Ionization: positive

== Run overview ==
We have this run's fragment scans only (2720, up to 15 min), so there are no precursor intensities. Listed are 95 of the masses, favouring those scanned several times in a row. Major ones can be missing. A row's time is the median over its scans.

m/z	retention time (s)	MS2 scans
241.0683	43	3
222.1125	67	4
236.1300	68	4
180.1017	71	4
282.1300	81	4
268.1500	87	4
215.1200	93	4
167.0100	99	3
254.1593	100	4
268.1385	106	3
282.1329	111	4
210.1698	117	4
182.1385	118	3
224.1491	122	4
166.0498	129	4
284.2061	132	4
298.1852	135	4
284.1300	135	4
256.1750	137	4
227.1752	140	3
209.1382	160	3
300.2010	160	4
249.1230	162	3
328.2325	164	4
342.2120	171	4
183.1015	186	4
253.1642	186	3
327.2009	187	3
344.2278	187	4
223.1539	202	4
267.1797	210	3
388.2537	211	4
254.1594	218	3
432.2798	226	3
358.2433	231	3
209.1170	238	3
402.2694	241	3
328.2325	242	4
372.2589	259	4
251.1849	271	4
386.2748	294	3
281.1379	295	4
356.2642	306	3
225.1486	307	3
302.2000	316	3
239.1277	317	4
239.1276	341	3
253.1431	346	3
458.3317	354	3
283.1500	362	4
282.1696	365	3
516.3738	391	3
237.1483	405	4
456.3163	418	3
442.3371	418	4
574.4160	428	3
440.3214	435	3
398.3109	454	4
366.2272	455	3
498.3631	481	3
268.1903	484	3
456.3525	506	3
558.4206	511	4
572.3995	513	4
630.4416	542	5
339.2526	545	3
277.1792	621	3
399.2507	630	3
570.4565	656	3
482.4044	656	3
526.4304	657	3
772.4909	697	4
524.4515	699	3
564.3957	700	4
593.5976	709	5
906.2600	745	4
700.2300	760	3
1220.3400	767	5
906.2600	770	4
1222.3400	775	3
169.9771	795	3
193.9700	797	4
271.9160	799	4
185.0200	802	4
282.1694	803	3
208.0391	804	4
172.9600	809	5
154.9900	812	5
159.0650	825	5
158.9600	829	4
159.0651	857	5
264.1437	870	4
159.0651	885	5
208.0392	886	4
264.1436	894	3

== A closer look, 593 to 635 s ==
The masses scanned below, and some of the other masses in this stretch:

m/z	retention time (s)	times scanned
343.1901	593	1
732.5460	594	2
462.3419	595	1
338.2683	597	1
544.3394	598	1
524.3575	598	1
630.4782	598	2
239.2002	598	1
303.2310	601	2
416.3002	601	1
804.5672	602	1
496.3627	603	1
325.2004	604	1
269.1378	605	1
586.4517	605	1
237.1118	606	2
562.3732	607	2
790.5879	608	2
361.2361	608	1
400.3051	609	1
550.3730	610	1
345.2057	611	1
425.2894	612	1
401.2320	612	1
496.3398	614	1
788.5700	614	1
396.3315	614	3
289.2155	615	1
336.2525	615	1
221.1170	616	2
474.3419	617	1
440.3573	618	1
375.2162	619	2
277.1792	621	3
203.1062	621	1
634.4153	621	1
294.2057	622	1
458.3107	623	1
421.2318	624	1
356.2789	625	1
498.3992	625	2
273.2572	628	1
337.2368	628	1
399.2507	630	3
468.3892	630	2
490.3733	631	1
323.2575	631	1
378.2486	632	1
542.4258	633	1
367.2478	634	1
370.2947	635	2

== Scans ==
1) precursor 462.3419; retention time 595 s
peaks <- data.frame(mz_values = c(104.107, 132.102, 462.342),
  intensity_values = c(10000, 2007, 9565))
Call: The ion is C24H48NO7+.
Peak assignments: 104.107 C5H14NO+; 132.102 C6H14NO2+; 462.342 C24H48NO7+ (precursor)

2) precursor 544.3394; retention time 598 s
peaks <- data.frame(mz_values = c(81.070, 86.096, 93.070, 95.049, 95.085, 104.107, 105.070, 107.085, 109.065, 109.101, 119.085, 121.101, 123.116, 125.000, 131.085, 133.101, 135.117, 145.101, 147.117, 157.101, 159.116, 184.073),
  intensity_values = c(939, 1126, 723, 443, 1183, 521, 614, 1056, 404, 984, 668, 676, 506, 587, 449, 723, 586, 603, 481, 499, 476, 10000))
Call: [M+H]+ of LPC 20:4, C28H50NO7P (rule-based lipid annotation). The chain is known only by its carbons and double bonds.
Peak assignments: 81.070 C6H9+; 86.096 C5H12N+; 93.070 C7H9+; 95.049 C6H7O+; 95.085 C7H11+; 104.107 C5H14NO+; 105.070 C8H9+; 107.085 C8H11+; 109.065 C7H9O+; 109.101 C8H13+; 119.085 C9H11+; 123.116 C9H15+; 125.000 C2H6O4P+; 131.085 C10H11+; 135.117 C10H15+; 147.117 C11H15+; 157.101 C12H13+; 184.073 C5H15NO4P+

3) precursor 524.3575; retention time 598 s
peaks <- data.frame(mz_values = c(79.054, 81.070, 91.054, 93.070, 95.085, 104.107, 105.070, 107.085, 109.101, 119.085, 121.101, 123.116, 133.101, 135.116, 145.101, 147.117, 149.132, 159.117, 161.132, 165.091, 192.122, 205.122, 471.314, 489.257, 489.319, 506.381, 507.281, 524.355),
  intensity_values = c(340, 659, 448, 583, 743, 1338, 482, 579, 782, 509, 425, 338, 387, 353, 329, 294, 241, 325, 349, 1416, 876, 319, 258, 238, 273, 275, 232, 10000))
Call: The ion is C29H50NO7+.
Peak assignments: 79.054 C6H7+; 81.070 C6H9+; 91.054 C7H7+; 93.070 C7H9+; 95.085 C7H11+; 104.107 C5H14NO+; 105.070 C8H9+; 107.085 C8H11+; 109.101 C8H13+; 119.085 C9H11+; 123.116 C9H15+; 135.116 C10H15+; 147.117 C11H15+; 149.132 C11H17+; 161.132 C12H17+; 165.091 C10H13O2+; 192.122 C8H18NO4+; 205.122 C13H17O2+; 489.319 C29H45O6+ (H2O + NH3 lost); 524.355 C29H50NO7+ (precursor)

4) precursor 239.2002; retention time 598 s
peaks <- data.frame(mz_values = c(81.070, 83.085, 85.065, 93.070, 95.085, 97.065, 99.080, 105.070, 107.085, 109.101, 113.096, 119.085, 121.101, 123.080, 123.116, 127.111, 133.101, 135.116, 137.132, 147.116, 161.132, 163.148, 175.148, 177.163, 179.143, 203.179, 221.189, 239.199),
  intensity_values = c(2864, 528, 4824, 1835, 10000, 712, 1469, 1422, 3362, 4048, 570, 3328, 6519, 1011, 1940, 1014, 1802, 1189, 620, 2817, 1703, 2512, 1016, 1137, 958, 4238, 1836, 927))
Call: Likely formula C15H26O2 ([M+H]+, ion C15H27O2+). Likely class: Prenol lipids.
Peak assignments: 81.070 C6H9+; 83.085 C6H11+; 85.065 C5H9O+; 93.070 C7H9+; 95.085 C7H11+; 97.065 C6H9O+; 99.080 C6H11O+; 105.070 C8H9+; 107.085 C8H11+; 109.101 C8H13+; 113.096 C7H13O+; 119.085 C9H11+; 123.080 C8H11O+; 123.116 C9H15+; 127.111 C8H15O+; 135.116 C10H15+; 137.132 C10H17+; 161.132 C12H17+; 163.148 C12H19+ (C3H8O2 lost); 175.148 C13H19+; 177.163 C13H21+ (C2H6O2 lost); 179.143 C12H19O+ (C3H8O lost); 203.179 C15H23+ (2 H2O lost); 221.189 C15H25O+ (H2O lost); 239.199 C15H27O2+ (precursor)

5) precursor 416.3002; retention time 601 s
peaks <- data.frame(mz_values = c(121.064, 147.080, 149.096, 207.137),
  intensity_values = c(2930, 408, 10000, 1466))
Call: Tentative composition C22H42NO6+.
Peak assignments: 121.064 C8H9O+; 147.080 C10H11O+; 149.096 C10H13O+; 207.137 C13H19O2+

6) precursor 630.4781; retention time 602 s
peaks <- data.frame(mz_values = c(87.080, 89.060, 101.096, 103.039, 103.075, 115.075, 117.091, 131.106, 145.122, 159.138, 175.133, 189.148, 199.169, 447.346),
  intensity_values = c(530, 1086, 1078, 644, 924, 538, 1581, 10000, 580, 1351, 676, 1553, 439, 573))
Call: Likely formula C31H64O11 ([M+NH4]+, ion C31H68NO11+). Likely class: Organooxygen compounds.
Peak assignments: 87.080 C5H11O+; 89.060 C4H9O2+; 101.096 C6H13O+; 103.039 C4H7O3+; 103.075 C5H11O2+; 115.075 C6H11O2+; 117.091 C6H13O2+; 131.106 C7H15O2+; 145.122 C8H17O2+; 159.138 C9H19O2+; 175.133 C9H19O3+; 189.148 C10H21O3+; 199.169 C12H23O2+

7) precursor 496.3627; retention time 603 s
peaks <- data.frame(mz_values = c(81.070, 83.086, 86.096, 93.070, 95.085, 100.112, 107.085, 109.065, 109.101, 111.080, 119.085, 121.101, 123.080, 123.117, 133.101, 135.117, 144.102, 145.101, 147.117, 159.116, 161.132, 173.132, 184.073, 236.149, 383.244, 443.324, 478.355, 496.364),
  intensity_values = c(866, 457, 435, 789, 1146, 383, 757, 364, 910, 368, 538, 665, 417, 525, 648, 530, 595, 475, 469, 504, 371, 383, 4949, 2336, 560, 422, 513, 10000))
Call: LDGTS 18:3, C28H49NO6, [M+H]+; lyso-DGTS or lyso-DGTA betaine lipid by its class-specific fragments.
Peak assignments: 81.070 C6H9+; 83.086 C6H11+; 93.070 C7H9+; 95.085 C7H11+; 100.112 C6H14N+; 107.085 C8H11+; 109.065 C7H9O+; 109.101 C8H13+; 111.080 C7H11O+; 119.085 C9H11+; 123.080 C8H11O+; 123.117 C9H15+; 135.117 C10H15+; 144.102 C7H14NO2+; 147.117 C11H15+; 161.132 C12H17+; 173.132 C13H17+; 236.149 C10H22NO5+; 496.364 C28H50NO6+ (precursor)

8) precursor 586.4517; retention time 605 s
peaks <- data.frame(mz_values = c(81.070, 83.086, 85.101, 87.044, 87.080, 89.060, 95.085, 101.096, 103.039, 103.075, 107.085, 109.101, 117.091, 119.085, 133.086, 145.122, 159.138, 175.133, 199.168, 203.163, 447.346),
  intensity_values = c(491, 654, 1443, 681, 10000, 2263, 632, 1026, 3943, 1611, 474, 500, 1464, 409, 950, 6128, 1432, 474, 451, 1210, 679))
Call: Likely formula C29H60O10 ([M+NH4]+, ion C29H64NO10+). Likely class: Organooxygen compounds.
Peak assignments: 81.070 C6H9+; 83.086 C6H11+; 85.101 C6H13+; 87.044 C4H7O2+; 87.080 C5H11O+; 89.060 C4H9O2+; 95.085 C7H11+; 101.096 C6H13O+; 103.039 C4H7O3+; 103.075 C5H11O2+; 107.085 C8H11+; 109.101 C8H13+; 117.091 C6H13O2+; 119.085 C9H11+; 145.122 C8H17O2+; 159.138 C9H19O2+; 175.133 C9H19O3+; 199.168 C12H23O2+; 203.163 C11H23O3+

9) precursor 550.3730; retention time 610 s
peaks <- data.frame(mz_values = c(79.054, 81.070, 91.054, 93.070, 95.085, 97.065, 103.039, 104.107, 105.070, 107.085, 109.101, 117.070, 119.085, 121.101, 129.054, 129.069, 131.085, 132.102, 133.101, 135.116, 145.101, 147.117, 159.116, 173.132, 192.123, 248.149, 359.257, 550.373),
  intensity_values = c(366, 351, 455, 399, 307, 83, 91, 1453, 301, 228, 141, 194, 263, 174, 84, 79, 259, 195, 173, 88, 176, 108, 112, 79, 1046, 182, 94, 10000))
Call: Tentative composition C31H52NO7+.
Peak assignments: 79.054 C6H7+; 81.070 C6H9+; 91.054 C7H7+; 93.070 C7H9+; 95.085 C7H11+; 97.065 C6H9O+; 103.039 C4H7O3+; 104.107 C5H14NO+; 105.070 C8H9+; 107.085 C8H11+; 109.101 C8H13+; 117.070 C9H9+; 119.085 C9H11+; 129.054 C6H9O3+; 129.069 C10H9+; 131.085 C10H11+; 132.102 C6H14NO2+; 135.116 C10H15+; 147.117 C11H15+; 173.132 C13H17+; 192.123 C8H18NO4+; 248.149 C11H22NO5+; 359.257 C23H35O3+; 550.373 C31H52NO7+ (precursor)

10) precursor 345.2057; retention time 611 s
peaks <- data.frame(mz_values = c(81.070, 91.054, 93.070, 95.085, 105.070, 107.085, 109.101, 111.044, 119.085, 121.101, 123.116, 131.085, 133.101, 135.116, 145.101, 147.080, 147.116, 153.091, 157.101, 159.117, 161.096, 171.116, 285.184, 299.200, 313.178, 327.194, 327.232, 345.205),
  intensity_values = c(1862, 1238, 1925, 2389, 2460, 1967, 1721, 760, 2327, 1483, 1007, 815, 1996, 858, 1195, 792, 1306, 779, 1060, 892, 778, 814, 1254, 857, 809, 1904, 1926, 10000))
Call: The ion is C21H29O4+.
Peak assignments: 81.070 C6H9+; 91.054 C7H7+; 93.070 C7H9+; 95.085 C7H11+; 105.070 C8H9+; 107.085 C8H11+; 109.101 C8H13+; 111.044 C6H7O2+; 119.085 C9H11+; 123.116 C9H15+; 131.085 C10H11+; 135.116 C10H15+; 147.080 C10H11O+; 147.116 C11H15+; 153.091 C9H13O2+; 157.101 C12H13+; 161.096 C11H13O+; 171.116 C13H15+; 285.184 C19H25O2+ (C2H4O2 lost); 299.200 C20H27O2+ (CH2O2 lost); 313.178 C20H25O3+ (CH4O lost); 327.194 C21H27O3+ (H2O lost); 345.205 C21H29O4+ (precursor)

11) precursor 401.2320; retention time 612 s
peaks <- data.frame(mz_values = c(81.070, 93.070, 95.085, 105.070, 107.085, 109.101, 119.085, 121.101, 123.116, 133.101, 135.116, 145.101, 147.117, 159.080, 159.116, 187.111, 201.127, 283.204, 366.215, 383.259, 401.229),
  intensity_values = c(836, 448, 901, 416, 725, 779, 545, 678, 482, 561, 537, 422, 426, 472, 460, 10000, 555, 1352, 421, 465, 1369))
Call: The ion is C24H33O5+. Likely class: Prenol lipids.
Peak assignments: 81.070 C6H9+; 93.070 C7H9+; 95.085 C7H11+; 105.070 C8H9+; 107.085 C8H11+; 109.101 C8H13+; 119.085 C9H11+; 123.116 C9H15+; 135.116 C10H15+; 147.117 C11H15+; 159.080 C11H11O+; 187.111 C13H15O+; 201.127 C14H17O+; 283.204 C20H27O+; 401.229 C24H33O5+ (precursor)

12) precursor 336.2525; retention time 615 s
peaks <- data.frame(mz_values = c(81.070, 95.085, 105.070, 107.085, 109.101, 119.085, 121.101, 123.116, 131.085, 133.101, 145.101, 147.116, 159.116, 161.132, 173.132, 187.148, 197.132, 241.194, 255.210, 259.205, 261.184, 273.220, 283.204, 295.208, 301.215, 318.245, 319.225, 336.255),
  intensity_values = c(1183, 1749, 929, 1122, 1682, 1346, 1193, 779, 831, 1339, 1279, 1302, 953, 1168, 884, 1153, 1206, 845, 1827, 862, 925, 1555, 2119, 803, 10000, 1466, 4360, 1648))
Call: Likely formula C20H30O3 ([M+NH4]+, ion C20H34NO3+).
Peak assignments: 81.070 C6H9+; 95.085 C7H11+; 105.070 C8H9+; 107.085 C8H11+; 109.101 C8H13+; 119.085 C9H11+; 123.116 C9H15+; 131.085 C10H11+; 147.116 C11H15+; 161.132 C12H17+; 173.132 C13H17+; 187.148 C14H19+; 241.194 C18H25+; 255.210 C19H27+; 259.205 C18H27O+ (C2H7NO2 lost); 261.184 C17H25O2+ (C3H9NO lost); 273.220 C19H29O+ (CH5NO2 lost); 283.204 C20H27O+ (2 H2O + NH3 lost); 301.215 C20H29O2+ (H2O + NH3 lost); 319.225 C20H31O3+ (NH3 lost); 336.255 C20H34NO3+ (precursor)

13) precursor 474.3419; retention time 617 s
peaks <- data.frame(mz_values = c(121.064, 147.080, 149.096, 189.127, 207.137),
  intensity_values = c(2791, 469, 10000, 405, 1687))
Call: Tentative composition C25H48NO7+. Another ion of the same compound would help confirm this.
Peak assignments: 121.064 C8H9O+; 147.080 C10H11O+; 149.096 C10H13O+; 189.127 C13H17O+; 207.137 C13H19O2+

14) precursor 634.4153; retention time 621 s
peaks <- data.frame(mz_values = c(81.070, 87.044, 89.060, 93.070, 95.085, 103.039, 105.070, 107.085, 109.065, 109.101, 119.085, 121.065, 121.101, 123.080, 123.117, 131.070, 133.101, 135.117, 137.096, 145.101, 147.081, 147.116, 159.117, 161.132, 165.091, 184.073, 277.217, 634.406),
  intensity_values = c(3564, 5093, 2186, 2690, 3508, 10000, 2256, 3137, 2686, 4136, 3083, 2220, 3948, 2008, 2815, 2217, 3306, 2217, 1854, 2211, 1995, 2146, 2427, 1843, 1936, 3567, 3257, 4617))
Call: Candidate ion formulas, none certain: C32H60NO11+ 0.77. Under C32H60NO11+: assigned product ions: 165.091 C10H13O2+, 161.132 C12H17+, 147.116 C11H15+, 147.081 C10H11O+, 137.096 C9H13O+, 135.117 C10H15+, 131.070 C6H11O3+, 123.117 C9H15+, 123.080 C8H11O+, 121.065 C8H9O+, 119.085 C9H11+, 109.101 C8H13+, 109.065 C7H9O+, 107.085 C8H11+, 105.070 C8H9+, 103.039 C4H7O3+, 95.085 C7H11+, 93.070 C7H9+, 89.060 C4H9O2+, 87.044 C4H7O2+, 81.070 C6H9+.

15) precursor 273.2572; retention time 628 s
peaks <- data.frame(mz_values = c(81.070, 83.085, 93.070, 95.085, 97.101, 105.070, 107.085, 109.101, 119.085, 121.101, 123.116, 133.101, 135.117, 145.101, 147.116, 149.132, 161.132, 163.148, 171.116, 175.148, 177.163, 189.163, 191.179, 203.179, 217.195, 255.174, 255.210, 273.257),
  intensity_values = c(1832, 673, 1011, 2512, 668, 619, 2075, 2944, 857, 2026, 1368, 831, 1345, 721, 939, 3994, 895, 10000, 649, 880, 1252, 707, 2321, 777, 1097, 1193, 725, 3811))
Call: The ion is C20H33+.
Peak assignments: 81.070 C6H9+; 83.085 C6H11+; 93.070 C7H9+; 95.085 C7H11+; 97.101 C7H13+; 105.070 C8H9+; 107.085 C8H11+; 109.101 C8H13+; 119.085 C9H11+; 123.116 C9H15+; 135.117 C10H15+; 147.116 C11H15+; 149.132 C11H17+; 161.132 C12H17+; 163.148 C12H19+; 175.148 C13H19+ (C7H14 lost); 177.163 C13H21+ (C7H12 lost); 189.163 C14H21+ (C6H12 lost); 191.179 C14H23+ (C6H10 lost); 203.179 C15H23+ (C5H10 lost); 217.195 C16H25+ (C4H8 lost); 273.257 C20H33+ (precursor)

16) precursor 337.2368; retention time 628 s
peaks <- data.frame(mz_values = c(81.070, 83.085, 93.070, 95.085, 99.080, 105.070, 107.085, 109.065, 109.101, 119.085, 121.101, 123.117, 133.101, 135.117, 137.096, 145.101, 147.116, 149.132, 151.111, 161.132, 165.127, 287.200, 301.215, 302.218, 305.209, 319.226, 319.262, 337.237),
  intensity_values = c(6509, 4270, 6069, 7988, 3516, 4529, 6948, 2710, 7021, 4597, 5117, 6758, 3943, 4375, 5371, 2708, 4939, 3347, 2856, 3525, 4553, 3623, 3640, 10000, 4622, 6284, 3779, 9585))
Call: The ion is C20H33O4+.
Peak assignments: 81.070 C6H9+; 83.085 C6H11+; 93.070 C7H9+; 95.085 C7H11+; 99.080 C6H11O+; 105.070 C8H9+; 107.085 C8H11+; 109.065 C7H9O+; 109.101 C8H13+; 119.085 C9H11+; 123.117 C9H15+; 135.117 C10H15+; 137.096 C9H13O+; 147.116 C11H15+; 149.132 C11H17+; 151.111 C10H15O+; 161.132 C12H17+; 165.127 C11H17O+; 287.200 C19H27O2+; 301.215 C20H29O2+ (2 H2O lost); 319.226 C20H31O3+ (H2O lost); 337.237 C20H33O4+ (precursor)

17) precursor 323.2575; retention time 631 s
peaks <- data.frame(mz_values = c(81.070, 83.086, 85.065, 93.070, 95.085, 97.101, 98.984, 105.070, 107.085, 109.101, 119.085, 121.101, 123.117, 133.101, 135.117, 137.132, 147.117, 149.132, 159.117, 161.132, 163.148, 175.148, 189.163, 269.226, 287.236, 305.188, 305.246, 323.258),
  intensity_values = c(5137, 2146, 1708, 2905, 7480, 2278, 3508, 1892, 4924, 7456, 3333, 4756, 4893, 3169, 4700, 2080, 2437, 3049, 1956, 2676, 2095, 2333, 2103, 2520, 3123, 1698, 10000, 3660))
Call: Likely formula C20H34O3 ([M+H]+, ion C20H35O3+).
Peak assignments: 81.070 C6H9+; 83.086 C6H11+; 85.065 C5H9O+; 93.070 C7H9+; 95.085 C7H11+; 97.101 C7H13+; 105.070 C8H9+; 107.085 C8H11+; 109.101 C8H13+; 119.085 C9H11+; 123.117 C9H15+; 135.117 C10H15+; 137.132 C10H17+; 147.117 C11H15+; 149.132 C11H17+; 161.132 C12H17+; 163.148 C12H19+; 175.148 C13H19+; 189.163 C14H21+; 269.226 C20H29+ (3 H2O lost); 287.236 C20H31O+ (2 H2O lost); 323.258 C20H35O3+ (precursor)

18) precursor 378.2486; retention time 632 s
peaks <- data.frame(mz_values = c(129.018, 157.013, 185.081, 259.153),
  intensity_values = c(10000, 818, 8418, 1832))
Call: Putatively Tributyl citrate (C18H32O7, [M+NH4]+): CCCCOC(=O)CC(O)(CC(=O)OCCCC)C(=O)OCCCC No standard was run, so an isomer is possible. Class: Organic acids and derivatives > Carboxylic acids and derivatives.
Peak assignments: 129.018 C5H5O4+; 157.013 C6H5O5+; 185.081 C9H13O4+; 259.153 C13H23O5+

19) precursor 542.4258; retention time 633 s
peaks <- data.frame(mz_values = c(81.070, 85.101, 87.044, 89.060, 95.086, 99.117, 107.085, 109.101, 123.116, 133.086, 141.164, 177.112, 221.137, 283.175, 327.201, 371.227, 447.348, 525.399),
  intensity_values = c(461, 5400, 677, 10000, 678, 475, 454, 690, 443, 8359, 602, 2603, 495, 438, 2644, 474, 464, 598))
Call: Likely formula C27H56O9 ([M+NH4]+, ion C27H60NO9+). Likely class: Organooxygen compounds.
Peak assignments: 81.070 C6H9+; 85.101 C6H13+; 87.044 C4H7O2+; 89.060 C4H9O2+; 95.086 C7H11+; 99.117 C7H15+; 107.085 C8H11+; 109.101 C8H13+; 123.116 C9H15+; 141.164 C10H21+; 177.112 C8H17O4+; 221.137 C10H21O5+; 283.175 C12H27O7+; 327.201 C14H31O8+; 371.227 C16H35O9+; 525.399 C27H57O9+ (NH3 lost)

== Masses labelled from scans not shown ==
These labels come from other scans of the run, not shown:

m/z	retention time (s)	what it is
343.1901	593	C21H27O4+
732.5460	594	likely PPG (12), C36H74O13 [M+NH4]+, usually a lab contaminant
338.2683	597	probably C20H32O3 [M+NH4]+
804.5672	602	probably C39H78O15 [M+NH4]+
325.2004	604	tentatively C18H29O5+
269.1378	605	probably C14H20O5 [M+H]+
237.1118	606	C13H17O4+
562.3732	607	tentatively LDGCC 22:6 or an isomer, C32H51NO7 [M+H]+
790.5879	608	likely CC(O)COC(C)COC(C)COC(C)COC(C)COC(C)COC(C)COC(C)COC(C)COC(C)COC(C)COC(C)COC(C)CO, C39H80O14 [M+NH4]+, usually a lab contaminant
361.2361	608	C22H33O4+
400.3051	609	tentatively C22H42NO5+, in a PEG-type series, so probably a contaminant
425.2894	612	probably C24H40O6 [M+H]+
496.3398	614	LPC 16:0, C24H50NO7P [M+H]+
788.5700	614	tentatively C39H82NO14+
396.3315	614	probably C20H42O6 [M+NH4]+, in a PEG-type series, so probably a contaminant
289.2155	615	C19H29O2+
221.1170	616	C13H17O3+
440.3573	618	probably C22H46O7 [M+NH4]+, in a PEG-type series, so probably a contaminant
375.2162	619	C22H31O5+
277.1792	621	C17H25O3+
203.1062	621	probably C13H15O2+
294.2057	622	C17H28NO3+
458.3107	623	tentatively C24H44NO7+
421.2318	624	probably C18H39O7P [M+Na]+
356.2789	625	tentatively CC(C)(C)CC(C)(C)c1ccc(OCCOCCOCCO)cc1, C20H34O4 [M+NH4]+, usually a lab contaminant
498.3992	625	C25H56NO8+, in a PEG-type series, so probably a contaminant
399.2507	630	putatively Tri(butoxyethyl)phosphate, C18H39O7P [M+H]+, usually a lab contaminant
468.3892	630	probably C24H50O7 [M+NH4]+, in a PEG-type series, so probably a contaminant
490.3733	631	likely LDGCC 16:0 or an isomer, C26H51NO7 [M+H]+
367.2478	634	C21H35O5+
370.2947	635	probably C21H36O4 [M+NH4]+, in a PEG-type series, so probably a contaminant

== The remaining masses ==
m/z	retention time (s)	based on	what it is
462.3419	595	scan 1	C24H48NO7+
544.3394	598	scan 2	LPC 20:4, C28H50NO7P [M+H]+
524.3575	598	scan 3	C29H50NO7+
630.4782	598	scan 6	probably C31H64O11 [M+NH4]+, in a PEG-type series, so probably a contaminant
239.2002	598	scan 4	probably C15H26O2 [M+H]+
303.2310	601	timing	probably [M+H-H2O]+ of the molecule that gives 338.2683 (C20H32O3)
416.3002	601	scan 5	tentatively C22H42NO6+
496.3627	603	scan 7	LDGTS 18:3, C28H49NO6 [M+H]+
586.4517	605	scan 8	probably C29H60O10 [M+NH4]+, in a PEG-type series, so probably a contaminant
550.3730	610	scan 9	tentatively C31H52NO7+
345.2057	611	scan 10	C21H29O4+
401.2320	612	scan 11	C24H33O5+
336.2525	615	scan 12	probably C20H30O3 [M+NH4]+
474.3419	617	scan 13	tentatively C25H48NO7+
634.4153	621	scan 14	not assigned
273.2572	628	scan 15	C20H33+
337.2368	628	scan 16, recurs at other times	C20H33O4+ (perhaps background, or a peak's tail)
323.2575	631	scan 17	probably C20H34O3 [M+H]+
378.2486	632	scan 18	putatively Tributyl citrate, C18H32O7 [M+NH4]+, usually a lab contaminant
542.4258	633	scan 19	probably C27H56O9 [M+NH4]+, in a PEG-type series, so probably a contaminant

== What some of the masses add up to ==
- At 597 s, 2 masses probably come from one molecule, C20H32O3: 338.2683 [M+NH4]+ and 303.2310 [M+H-H2O]+.